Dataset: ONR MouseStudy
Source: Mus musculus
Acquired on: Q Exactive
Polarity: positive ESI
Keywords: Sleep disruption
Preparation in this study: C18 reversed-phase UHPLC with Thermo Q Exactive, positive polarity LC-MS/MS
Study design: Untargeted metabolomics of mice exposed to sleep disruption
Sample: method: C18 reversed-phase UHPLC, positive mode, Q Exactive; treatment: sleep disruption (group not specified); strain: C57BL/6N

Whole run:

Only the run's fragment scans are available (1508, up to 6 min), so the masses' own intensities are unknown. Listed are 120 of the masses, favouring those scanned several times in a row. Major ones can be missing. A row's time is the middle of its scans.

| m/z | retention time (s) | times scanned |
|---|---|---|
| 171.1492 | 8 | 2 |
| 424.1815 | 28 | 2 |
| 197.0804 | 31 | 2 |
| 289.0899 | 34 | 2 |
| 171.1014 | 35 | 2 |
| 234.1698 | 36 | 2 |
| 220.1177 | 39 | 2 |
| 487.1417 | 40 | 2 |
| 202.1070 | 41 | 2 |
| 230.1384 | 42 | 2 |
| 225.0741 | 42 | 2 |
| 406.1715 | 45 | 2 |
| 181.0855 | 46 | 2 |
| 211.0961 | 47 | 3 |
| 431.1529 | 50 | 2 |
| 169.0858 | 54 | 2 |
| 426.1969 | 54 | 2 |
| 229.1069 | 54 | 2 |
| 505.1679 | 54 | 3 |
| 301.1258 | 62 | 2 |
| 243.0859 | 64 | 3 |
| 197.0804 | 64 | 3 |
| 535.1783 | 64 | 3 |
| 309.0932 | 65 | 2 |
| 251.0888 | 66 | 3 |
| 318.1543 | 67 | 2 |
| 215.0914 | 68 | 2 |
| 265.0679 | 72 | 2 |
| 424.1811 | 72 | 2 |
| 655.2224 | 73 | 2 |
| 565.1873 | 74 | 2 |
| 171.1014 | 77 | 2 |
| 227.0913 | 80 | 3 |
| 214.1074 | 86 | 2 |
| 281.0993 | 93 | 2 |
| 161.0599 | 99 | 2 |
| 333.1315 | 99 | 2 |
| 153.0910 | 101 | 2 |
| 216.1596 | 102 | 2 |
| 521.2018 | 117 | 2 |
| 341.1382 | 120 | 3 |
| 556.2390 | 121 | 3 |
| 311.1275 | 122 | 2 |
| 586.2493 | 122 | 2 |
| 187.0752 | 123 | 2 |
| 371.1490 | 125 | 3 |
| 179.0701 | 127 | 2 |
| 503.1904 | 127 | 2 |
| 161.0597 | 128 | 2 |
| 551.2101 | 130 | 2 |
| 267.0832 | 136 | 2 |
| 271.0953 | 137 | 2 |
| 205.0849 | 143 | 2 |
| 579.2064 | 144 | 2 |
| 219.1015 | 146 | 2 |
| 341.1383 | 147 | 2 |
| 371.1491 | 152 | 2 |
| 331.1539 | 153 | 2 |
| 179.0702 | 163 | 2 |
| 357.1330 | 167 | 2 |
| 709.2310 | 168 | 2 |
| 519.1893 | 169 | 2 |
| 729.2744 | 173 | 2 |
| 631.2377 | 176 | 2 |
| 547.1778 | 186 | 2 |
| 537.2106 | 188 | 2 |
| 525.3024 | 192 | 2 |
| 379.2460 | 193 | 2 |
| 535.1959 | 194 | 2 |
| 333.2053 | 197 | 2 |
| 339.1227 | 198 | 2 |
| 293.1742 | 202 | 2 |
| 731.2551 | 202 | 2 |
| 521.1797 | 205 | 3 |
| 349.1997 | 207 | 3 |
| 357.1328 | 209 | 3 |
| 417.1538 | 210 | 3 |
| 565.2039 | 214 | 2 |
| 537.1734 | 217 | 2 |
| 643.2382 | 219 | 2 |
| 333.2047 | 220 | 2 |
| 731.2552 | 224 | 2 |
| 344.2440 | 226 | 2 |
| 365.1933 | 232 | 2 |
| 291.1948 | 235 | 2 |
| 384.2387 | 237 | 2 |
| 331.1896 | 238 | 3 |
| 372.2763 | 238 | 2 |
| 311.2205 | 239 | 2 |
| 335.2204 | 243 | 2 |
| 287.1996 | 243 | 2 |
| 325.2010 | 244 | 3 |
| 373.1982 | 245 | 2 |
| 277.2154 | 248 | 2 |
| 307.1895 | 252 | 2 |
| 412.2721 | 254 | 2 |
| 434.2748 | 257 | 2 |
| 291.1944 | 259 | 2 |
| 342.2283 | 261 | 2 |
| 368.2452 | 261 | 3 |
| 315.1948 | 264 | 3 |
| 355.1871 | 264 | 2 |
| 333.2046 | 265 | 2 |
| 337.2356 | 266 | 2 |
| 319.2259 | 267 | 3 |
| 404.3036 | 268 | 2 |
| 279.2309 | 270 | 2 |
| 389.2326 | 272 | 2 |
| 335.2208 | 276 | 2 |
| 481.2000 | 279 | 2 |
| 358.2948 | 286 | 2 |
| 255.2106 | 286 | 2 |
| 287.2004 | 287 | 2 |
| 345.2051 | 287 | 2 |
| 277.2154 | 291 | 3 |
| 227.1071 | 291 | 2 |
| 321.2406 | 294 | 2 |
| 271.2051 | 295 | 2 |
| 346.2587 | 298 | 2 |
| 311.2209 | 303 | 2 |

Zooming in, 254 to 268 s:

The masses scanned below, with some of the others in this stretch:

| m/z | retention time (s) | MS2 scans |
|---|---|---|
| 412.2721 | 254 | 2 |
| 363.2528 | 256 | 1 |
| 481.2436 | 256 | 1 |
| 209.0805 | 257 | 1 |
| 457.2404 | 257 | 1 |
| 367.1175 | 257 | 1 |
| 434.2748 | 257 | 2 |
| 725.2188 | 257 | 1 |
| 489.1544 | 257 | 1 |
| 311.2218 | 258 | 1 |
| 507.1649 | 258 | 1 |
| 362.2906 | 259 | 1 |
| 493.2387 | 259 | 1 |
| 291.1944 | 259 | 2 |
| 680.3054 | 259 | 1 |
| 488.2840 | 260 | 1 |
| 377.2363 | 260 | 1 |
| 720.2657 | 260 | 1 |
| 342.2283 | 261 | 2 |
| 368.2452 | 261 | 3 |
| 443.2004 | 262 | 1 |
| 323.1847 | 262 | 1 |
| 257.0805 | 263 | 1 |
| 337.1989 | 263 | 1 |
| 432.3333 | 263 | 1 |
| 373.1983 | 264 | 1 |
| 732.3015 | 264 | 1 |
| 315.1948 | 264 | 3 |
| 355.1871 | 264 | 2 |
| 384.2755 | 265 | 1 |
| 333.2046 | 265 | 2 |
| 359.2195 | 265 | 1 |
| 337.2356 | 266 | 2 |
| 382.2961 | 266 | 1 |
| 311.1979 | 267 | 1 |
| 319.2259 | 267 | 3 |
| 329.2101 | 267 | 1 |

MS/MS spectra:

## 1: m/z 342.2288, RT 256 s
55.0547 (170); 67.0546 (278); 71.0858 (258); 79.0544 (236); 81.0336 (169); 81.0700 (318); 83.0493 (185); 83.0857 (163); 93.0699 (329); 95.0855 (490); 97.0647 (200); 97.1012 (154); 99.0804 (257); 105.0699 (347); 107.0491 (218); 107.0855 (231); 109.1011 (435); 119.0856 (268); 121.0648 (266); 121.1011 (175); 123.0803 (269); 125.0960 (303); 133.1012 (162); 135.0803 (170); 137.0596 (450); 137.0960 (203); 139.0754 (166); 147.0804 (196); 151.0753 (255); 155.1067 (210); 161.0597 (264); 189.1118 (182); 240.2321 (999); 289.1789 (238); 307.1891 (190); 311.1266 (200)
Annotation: Ion formula C18H32NO5+; adduct and structure open. Estimated probability 0.93.
Annotated peaks: 307.1891 C18H27O4+; 289.1789 C18H25O3+; 240.2321 C15H30NO+; 189.1118 C9H17O4+; 161.0597 C10H9O2+; 155.1067 C9H15O2+; 151.0753 C9H11O2+; 147.0804 C10H11O+; 139.0754 C8H11O2+; 137.0960 C9H13O+; 135.0803 C9H11O+; 133.1012 C10H13+; 125.0960 C8H13O+; 123.0803 C8H11O+; 121.1011 C9H13+; 119.0856 C9H11+; 109.1011 C8H13+; 107.0855 C8H11+; 107.0491 C7H7O+; 105.0699 C8H9+; 99.0804 C6H11O+; 97.1012 C7H13+; 97.0647 C6H9O+; 95.0855 C7H11+; 93.0699 C7H9+; 83.0857 C6H11+; 83.0493 C5H7O+; 81.0700 C6H9+; 81.0336 C5H5O+; 79.0544 C6H7+; 71.0858 C5H11+; 67.0546 C5H7+; 55.0547 C4H7+

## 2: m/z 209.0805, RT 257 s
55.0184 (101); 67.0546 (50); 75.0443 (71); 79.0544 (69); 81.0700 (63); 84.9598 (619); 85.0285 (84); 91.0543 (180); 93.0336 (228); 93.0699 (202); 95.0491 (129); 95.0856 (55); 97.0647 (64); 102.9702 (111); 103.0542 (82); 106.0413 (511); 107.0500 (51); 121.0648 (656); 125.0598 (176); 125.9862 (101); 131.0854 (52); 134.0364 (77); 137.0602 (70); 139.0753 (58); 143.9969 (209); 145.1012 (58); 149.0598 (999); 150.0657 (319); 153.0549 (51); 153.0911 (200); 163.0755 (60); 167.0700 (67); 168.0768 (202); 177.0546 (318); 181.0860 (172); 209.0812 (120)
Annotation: Ion formula C11H13O4+; adduct and structure open. Estimated probability 0.99.
Annotated peaks: 209.0812 C11H13O4+ (precursor); 181.0860 C10H13O3+; 177.0546 C10H9O3+; 167.0700 C9H11O3+; 163.0755 C10H11O2+; 153.0911 C9H13O2+; 153.0549 C8H9O3+; 149.0598 C9H9O2+; 139.0753 C8H11O2+; 131.0854 C10H11+; 125.0598 C7H9O2+; 107.0500 C7H7O+; 106.0413 C7H6O+•; 103.0542 C8H7+; 97.0647 C6H9O+; 95.0856 C7H11+; 95.0491 C6H7O+; 93.0699 C7H9+; 93.0336 C6H5O+; 91.0543 C7H7+; 85.0285 C4H5O2+; 81.0700 C6H9+; 79.0544 C6H7+; 75.0443 C3H7O2+; 67.0546 C5H7+; 55.0184 C3H3O+

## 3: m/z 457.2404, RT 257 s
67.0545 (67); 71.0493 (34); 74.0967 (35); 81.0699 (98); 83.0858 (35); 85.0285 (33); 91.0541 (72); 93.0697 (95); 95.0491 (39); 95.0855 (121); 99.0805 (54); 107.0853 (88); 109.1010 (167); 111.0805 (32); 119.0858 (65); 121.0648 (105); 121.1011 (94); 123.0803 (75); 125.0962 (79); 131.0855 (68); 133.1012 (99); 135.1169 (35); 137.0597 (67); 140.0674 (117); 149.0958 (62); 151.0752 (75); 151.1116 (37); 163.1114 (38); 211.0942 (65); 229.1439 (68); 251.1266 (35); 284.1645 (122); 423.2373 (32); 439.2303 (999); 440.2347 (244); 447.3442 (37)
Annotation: Precursor loses H2O to 439.2303. By mass alone: 133.1012 C10H13+, 131.0855 C10H11+, 121.1011 C9H13+, 119.0858 C9H11+, 109.1010 C8H13+, 107.0853 C8H11+, 95.0855 C7H11+, 93.0697 C7H9+, 91.0541 C7H7+, 81.0699 C6H9+, 67.0545 C5H7+. Formula candidates: C18H37N2O11+ 0.18. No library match.

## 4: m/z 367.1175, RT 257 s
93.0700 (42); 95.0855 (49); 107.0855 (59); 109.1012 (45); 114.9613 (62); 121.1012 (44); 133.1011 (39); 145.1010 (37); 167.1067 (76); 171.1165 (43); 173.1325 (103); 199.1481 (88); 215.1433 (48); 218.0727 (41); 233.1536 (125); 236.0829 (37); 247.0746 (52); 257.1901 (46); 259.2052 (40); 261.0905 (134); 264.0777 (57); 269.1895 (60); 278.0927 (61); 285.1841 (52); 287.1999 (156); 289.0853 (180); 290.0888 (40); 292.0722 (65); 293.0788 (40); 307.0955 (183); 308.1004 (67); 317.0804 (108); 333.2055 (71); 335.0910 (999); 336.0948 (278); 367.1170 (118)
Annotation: C21H19O6+; most likely C21H18O6 as [M+H]+. No structure assigned. Estimated probability 0.94.
Annotated peaks: 367.1170 C21H19O6+ (precursor); 335.0910 C20H15O5+; 317.0804 C20H13O4+; 307.0955 C19H15O4+; 289.0853 C19H13O3+; 261.0905 C18H13O2+; 247.0746 C17H11O2+; 171.1165 C13H15+; 121.1012 C9H13+; 107.0855 C8H11+; 95.0855 C7H11+; 93.0700 C7H9+

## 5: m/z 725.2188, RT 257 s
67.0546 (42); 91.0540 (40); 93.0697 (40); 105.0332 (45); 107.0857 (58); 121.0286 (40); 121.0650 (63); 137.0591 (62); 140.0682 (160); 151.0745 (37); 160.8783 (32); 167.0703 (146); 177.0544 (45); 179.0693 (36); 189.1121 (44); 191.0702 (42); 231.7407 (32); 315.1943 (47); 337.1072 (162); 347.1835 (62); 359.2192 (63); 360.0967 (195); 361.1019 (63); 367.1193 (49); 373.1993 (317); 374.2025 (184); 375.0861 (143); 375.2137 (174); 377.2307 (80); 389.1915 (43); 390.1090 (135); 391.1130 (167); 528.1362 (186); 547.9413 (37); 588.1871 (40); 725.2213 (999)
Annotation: By mass alone: 107.0857 C8H11+, 93.0697 C7H9+, 91.0540 C7H7+, 67.0546 C5H7+. No confident formula. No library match.

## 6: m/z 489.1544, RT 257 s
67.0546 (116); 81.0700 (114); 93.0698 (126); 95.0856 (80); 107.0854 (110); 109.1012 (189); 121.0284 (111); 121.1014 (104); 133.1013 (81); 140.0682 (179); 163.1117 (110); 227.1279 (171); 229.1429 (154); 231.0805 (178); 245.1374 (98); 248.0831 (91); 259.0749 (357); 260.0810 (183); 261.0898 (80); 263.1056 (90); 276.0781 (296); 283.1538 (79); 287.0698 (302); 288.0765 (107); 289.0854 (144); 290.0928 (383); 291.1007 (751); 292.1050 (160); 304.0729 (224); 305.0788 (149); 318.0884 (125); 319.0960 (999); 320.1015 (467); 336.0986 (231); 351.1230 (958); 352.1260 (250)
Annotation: C28H25O8+; most likely C28H24O8 as [M+H]+. No structure assigned. Estimated probability 0.75.
Annotated peaks: 351.1230 C21H19O5+; 336.0986 C20H16O5+•; 319.0960 C20H15O4+; 318.0884 C20H14O4+•; 305.0788 C19H13O4+; 304.0729 C19H12O4+•; 291.1007 C19H15O3+; 290.0928 C19H14O3+•; 289.0854 C19H13O3+; 288.0765 C19H12O3+•; 287.0698 C19H11O3+; 276.0781 C18H12O3+•; 263.1056 C18H15O2+; 261.0898 C18H13O2+; 259.0749 C18H11O2+; 231.0805 C17H11O+; 163.1117 C11H15O+; 133.1013 C10H13+; 121.1014 C9H13+; 121.0284 C7H5O2+; 109.1012 C8H13+; 107.0854 C8H11+; 95.0856 C7H11+; 93.0698 C7H9+; 81.0700 C6H9+; 67.0546 C5H7+

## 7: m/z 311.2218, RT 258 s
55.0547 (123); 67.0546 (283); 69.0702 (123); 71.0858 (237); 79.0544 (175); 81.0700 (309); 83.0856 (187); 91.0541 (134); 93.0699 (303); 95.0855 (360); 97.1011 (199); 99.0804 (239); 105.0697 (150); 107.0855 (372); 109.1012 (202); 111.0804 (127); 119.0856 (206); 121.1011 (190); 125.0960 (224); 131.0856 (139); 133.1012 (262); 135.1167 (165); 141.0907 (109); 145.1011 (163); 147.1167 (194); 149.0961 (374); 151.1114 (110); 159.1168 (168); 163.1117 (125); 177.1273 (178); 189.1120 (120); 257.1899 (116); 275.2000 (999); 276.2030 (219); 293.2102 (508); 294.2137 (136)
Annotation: Ion formula C18H31O4+; adduct and structure open. Estimated probability 1.00. Likely class: Fatty Acyls.
Annotated peaks: 293.2102 C18H29O3+; 275.2000 C18H27O2+; 257.1899 C18H25O+; 189.1120 C9H17O4+; 177.1273 C12H17O+; 163.1117 C11H15O+; 159.1168 C12H15+; 151.1114 C10H15O+; 149.0961 C10H13O+; 147.1167 C11H15+; 145.1011 C11H13+; 141.0907 C8H13O2+; 135.1167 C10H15+; 133.1012 C10H13+; 131.0856 C10H11+; 125.0960 C8H13O+; 121.1011 C9H13+; 119.0856 C9H11+; 111.0804 C7H11O+; 109.1012 C8H13+; 107.0855 C8H11+; 105.0697 C8H9+; 99.0804 C6H11O+; 97.1011 C7H13+; 95.0855 C7H11+; 93.0699 C7H9+; 91.0541 C7H7+; 83.0856 C6H11+; 81.0700 C6H9+; 79.0544 C6H7+; 71.0858 C5H11+; 69.0702 C5H9+; 67.0546 C5H7+; 55.0547 C4H7+

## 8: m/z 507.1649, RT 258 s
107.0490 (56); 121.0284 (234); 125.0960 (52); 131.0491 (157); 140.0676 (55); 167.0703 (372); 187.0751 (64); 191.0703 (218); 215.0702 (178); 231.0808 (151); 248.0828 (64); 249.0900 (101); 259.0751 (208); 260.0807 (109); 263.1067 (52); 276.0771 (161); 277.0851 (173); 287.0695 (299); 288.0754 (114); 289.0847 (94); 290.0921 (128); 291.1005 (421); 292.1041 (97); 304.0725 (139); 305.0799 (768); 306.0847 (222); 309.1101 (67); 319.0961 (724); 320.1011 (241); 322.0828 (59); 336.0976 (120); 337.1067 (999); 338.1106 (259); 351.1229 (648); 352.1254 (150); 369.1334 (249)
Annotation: C28H27O9+; most likely C28H26O9 as [M+H]+. No structure assigned. Estimated probability 0.87.
Candidates for C28H26O9 [M+H]+, with the chance of each: COc1cc(C2Oc3c(OC)cc(C=CC=O)cc3C2COC(=O)c2ccc(O)cc2)cc(OC)c1O (in silico): 21%; none of these: 79%
Annotated peaks: 369.1334 C21H21O6+; 351.1229 C21H19O5+; 337.1067 C20H17O5+; 336.0976 C20H16O5+•; 319.0961 C20H15O4+; 309.1101 C19H17O4+; 305.0799 C19H13O4+; 304.0725 C19H12O4+•; 291.1005 C19H15O3+; 290.0921 C19H14O3+•; 289.0847 C19H13O3+; 287.0695 C19H11O3+; 277.0851 C18H13O3+; 276.0771 C18H12O3+•; 263.1067 C18H15O2+; 259.0751 C18H11O2+; 249.0900 C17H13O2+; 231.0808 C17H11O+; 215.0702 C13H11O3+; 191.0703 C11H11O3+; 187.0751 C12H11O2+; 167.0703 C9H11O3+; 131.0491 C9H7O+; 125.0960 C8H13O+; 121.0284 C7H5O2+; 107.0490 C7H7O+

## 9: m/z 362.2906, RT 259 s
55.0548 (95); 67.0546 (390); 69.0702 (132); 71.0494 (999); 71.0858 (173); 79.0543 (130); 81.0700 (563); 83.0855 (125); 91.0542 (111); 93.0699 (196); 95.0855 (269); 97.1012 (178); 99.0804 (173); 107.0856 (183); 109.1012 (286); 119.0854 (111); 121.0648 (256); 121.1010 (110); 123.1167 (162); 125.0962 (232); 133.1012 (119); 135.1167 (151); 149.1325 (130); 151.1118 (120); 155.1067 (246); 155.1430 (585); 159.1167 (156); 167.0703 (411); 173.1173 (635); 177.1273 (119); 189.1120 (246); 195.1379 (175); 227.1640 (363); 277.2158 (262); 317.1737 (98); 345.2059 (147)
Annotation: A weak lead: FA 19:1;O3, C19H36O5, [M+NH4]+. Estimated probability 0.64.
Annotated peaks: 277.2158 C18H29O2+; 195.1379 C12H19O2+; 189.1120 C9H17O4+; 177.1273 C12H17O+; 173.1173 C9H17O3+; 167.0703 C9H11O3+; 159.1167 C12H15+; 155.1430 C10H19O+; 155.1067 C9H15O2+; 151.1118 C10H15O+; 149.1325 C11H17+; 135.1167 C10H15+; 133.1012 C10H13+; 125.0962 C8H13O+; 123.1167 C9H15+; 121.1010 C9H13+; 119.0854 C9H11+; 109.1012 C8H13+; 107.0856 C8H11+; 99.0804 C6H11O+; 97.1012 C7H13+; 95.0855 C7H11+; 93.0699 C7H9+; 91.0542 C7H7+; 83.0855 C6H11+; 81.0700 C6H9+; 79.0543 C6H7+; 71.0858 C5H11+; 71.0494 C4H7O+; 69.0702 C5H9+; 67.0546 C5H7+; 55.0548 C4H7+

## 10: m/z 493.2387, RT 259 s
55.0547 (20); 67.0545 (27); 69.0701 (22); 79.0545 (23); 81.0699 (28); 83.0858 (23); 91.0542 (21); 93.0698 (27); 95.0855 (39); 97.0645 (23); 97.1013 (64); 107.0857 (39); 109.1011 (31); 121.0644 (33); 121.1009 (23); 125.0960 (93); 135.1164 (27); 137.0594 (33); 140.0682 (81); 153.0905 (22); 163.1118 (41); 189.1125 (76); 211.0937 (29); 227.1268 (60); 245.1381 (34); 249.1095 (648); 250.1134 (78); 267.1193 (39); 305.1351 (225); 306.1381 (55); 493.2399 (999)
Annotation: C24H38NaO9+; most likely C24H38O9 as [M+Na]+. No structure assigned. Estimated probability 0.83.
Annotated peaks: 493.2399 C24H38NaO9+ (precursor); 305.1351 C15H22NaO5+; 267.1193 C12H20NaO5+; 249.1095 C12H18NaO4+; 245.1381 C12H21O5+; 227.1268 C12H19O4+; 211.0937 C9H16NaO4+; 189.1125 C9H17O4+; 163.1118 C11H15O+; 135.1164 C10H15+; 125.0960 C8H13O+; 109.1011 C8H13+; 107.0857 C8H11+; 97.1013 C7H13+; 95.0855 C7H11+; 93.0698 C7H9+; 81.0699 C6H9+; 67.0545 C5H7+

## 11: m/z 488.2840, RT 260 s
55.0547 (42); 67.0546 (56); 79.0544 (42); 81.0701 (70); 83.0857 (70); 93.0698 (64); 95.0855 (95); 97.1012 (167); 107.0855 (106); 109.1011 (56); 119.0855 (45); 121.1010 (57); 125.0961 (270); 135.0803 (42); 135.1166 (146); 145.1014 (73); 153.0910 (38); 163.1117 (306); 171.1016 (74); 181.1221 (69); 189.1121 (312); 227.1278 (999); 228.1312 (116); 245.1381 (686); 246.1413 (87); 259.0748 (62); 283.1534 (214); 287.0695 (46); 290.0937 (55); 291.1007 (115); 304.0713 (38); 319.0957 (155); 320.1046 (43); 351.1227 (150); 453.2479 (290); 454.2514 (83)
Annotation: Elutes with scan 10, and the two masses fit one molecule, C24H38O9, as [M+Na]+ there and [M+NH4]+ here. The ion is then C24H42NO9+.
Annotated peaks: 453.2479 C24H37O8+; 283.1534 C15H23O5+; 259.0748 C18H11O2+; 245.1381 C12H21O5+; 227.1278 C12H19O4+; 189.1121 C9H17O4+; 181.1221 C11H17O2+; 171.1016 C9H15O3+; 163.1117 C11H15O+; 145.1014 C11H13+; 135.1166 C10H15+; 135.0803 C9H11O+; 125.0961 C8H13O+; 121.1010 C9H13+; 119.0855 C9H11+; 109.1011 C8H13+; 107.0855 C8H11+; 97.1012 C7H13+; 95.0855 C7H11+; 93.0698 C7H9+; 83.0857 C6H11+; 81.0701 C6H9+; 79.0544 C6H7+; 67.0546 C5H7+; 55.0547 C4H7+

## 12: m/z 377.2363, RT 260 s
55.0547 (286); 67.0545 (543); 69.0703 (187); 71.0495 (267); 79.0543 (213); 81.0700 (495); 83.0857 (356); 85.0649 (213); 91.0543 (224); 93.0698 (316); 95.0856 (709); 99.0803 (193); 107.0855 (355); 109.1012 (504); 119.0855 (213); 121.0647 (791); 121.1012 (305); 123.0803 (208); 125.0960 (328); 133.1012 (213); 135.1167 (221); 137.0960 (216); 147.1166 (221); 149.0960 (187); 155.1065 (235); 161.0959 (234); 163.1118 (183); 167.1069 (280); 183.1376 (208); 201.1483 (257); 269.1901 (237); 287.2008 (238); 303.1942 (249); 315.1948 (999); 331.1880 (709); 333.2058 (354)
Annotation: By mass alone: 147.1166 C11H15+, 135.1167 C10H15+, 133.1012 C10H13+, 121.1012 C9H13+, 119.0855 C9H11+, 109.1012 C8H13+, 107.0855 C8H11+, 95.0856 C7H11+, 93.0698 C7H9+, 91.0543 C7H7+, 83.0857 C6H11+, 81.0700 C6H9+, 79.0543 C6H7+, 71.0495 C4H7O+, 69.0703 C5H9+, 67.0545 C5H7+, 55.0547 C4H7+. No confident formula. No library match.

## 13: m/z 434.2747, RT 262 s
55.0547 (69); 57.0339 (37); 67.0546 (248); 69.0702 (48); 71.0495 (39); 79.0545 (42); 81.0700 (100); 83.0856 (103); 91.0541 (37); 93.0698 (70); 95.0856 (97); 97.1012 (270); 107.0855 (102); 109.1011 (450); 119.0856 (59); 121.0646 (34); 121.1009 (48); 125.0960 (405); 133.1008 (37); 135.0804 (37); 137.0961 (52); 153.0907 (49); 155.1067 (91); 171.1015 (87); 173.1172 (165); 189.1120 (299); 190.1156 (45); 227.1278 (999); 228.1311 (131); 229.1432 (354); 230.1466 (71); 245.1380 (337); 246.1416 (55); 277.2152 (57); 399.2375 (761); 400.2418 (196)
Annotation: C21H40NO8+; most likely C21H36O8 as [M+NH4]+. No structure assigned. Estimated probability 0.98.
Annotated peaks: 399.2375 C21H35O7+; 277.2152 C18H29O2+; 245.1380 C12H21O5+; 229.1432 C12H21O4+; 227.1278 C12H19O4+; 189.1120 C9H17O4+; 173.1172 C9H17O3+; 171.1015 C9H15O3+; 155.1067 C9H15O2+; 153.0907 C9H13O2+; 137.0961 C9H13O+; 125.0960 C8H13O+; 121.1009 C9H13+; 119.0856 C9H11+; 109.1011 C8H13+; 107.0855 C8H11+; 97.1012 C7H13+; 95.0856 C7H11+; 93.0698 C7H9+; 83.0856 C6H11+; 81.0700 C6H9+; 79.0545 C6H7+; 69.0702 C5H9+; 67.0546 C5H7+; 55.0547 C4H7+

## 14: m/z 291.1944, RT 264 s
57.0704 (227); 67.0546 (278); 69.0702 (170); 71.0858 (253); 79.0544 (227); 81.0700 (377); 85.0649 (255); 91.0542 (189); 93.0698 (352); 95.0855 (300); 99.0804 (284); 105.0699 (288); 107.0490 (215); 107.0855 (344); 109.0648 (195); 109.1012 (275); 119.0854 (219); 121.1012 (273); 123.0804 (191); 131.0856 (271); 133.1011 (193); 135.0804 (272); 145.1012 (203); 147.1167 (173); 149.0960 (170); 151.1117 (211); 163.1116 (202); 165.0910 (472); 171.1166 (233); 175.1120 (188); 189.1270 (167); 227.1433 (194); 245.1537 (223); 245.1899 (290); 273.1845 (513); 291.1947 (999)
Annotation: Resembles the [M+H-2H2O]+ spectrum of FA 18:2;O3 (m/z 293.2111); the precursor differs by -H2. Ion formula C18H27O3+. The link is tentative.
Annotated peaks: 291.1947 C18H27O3+ (precursor); 273.1845 C18H25O2+; 245.1899 C17H25O+; 171.1166 C13H15+; 163.1116 C11H15O+; 151.1117 C10H15O+; 149.0960 C10H13O+; 147.1167 C11H15+; 145.1012 C11H13+; 135.0804 C9H11O+; 133.1011 C10H13+; 131.0856 C10H11+; 123.0804 C8H11O+; 121.1012 C9H13+; 119.0854 C9H11+; 109.1012 C8H13+; 109.0648 C7H9O+; 107.0855 C8H11+; 107.0490 C7H7O+; 105.0699 C8H9+; 95.0855 C7H11+; 93.0698 C7H9+; 91.0542 C7H7+; 81.0700 C6H9+; 79.0544 C6H7+; 69.0702 C5H9+; 67.0546 C5H7+

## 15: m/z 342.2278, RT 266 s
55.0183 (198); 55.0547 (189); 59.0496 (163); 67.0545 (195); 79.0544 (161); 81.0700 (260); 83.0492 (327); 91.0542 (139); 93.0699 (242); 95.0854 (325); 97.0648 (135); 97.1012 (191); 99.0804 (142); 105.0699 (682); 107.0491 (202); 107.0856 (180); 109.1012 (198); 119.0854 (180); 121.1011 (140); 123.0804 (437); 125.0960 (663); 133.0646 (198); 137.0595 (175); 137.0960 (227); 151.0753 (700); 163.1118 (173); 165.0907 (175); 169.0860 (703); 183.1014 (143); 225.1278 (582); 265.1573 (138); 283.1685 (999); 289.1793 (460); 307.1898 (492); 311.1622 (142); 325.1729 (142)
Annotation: Tentative composition C18H32NO5+. This spectrum alone may not be enough to confirm it. Estimated probability 0.50.
Annotated peaks: 307.1898 C18H27O4+; 289.1793 C18H25O3+; 225.1278 C16H17O+; 183.1014 C10H15O3+; 169.0860 C9H13O3+; 165.0907 C10H13O2+; 163.1118 C11H15O+; 151.0753 C9H11O2+; 137.0960 C9H13O+; 133.0646 C9H9O+; 125.0960 C8H13O+; 123.0804 C8H11O+; 121.1011 C9H13+; 119.0854 C9H11+; 109.1012 C8H13+; 107.0856 C8H11+; 107.0491 C7H7O+; 105.0699 C8H9+; 99.0804 C6H11O+; 97.1012 C7H13+; 97.0648 C6H9O+; 95.0854 C7H11+; 93.0699 C7H9+; 91.0542 C7H7+; 83.0492 C5H7O+; 81.0700 C6H9+; 79.0544 C6H7+; 67.0545 C5H7+; 59.0496 C3H7O+; 55.0547 C4H7+; 55.0183 C3H3O+

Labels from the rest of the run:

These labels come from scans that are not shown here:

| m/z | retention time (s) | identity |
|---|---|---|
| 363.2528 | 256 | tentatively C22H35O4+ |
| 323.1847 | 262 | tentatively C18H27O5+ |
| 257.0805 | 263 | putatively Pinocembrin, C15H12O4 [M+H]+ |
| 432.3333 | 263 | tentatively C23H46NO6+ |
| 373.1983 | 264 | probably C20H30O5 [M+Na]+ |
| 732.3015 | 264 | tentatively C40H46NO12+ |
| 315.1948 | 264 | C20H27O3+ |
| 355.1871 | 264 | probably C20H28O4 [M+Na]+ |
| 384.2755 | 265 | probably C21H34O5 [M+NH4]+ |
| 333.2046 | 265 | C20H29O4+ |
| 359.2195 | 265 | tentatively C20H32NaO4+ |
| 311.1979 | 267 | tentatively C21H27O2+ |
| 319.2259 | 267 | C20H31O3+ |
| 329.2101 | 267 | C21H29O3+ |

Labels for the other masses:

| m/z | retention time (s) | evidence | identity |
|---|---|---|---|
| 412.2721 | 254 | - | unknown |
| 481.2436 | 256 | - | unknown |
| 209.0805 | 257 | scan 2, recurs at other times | C11H13O4+ (perhaps background, or a peak's tail) |
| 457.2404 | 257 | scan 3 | unknown |
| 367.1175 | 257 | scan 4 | probably C21H18O6 [M+H]+ |
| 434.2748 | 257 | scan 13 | probably C21H36O8 [M+NH4]+ |
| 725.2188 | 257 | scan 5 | unknown |
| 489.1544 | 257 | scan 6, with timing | probably [M+H-H2O]+ of the molecule that gives 507.1649 (C28H26O9) |
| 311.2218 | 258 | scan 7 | C18H31O4+ |
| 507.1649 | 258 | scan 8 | probably C28H26O9 [M+H]+ |
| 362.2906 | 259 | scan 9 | tentatively FA 19:1;O3, C19H36O5 [M+NH4]+ |
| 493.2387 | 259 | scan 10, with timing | probably [M+Na]+ of the molecule that gives 488.2840 (C24H38O9) |
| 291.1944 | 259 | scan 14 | C18H27O3+ |
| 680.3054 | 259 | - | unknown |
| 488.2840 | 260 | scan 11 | probably C24H38O9 [M+NH4]+ |
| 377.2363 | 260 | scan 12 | unknown |
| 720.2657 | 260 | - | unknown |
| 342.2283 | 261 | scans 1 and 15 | C18H32NO5+ |
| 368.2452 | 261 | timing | probably [M+NH4]+ of the molecule that gives 373.1983 (C20H30O5) |
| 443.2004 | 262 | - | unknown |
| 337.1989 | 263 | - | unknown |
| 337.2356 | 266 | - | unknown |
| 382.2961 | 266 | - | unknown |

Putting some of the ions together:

- At 258 s, 2 masses probably come from one molecule, C28H26O9: 507.1649 [M+H]+ and 489.1544 [M+H-H2O]+.
- At 260 s, 2 masses probably come from one molecule, C24H38O9: 488.2840 [M+NH4]+ and 493.2387 [M+Na]+.
- At 264 s, 2 masses probably come from one molecule, C20H30O5: 373.1983 [M+Na]+ and 368.2452 [M+NH4]+.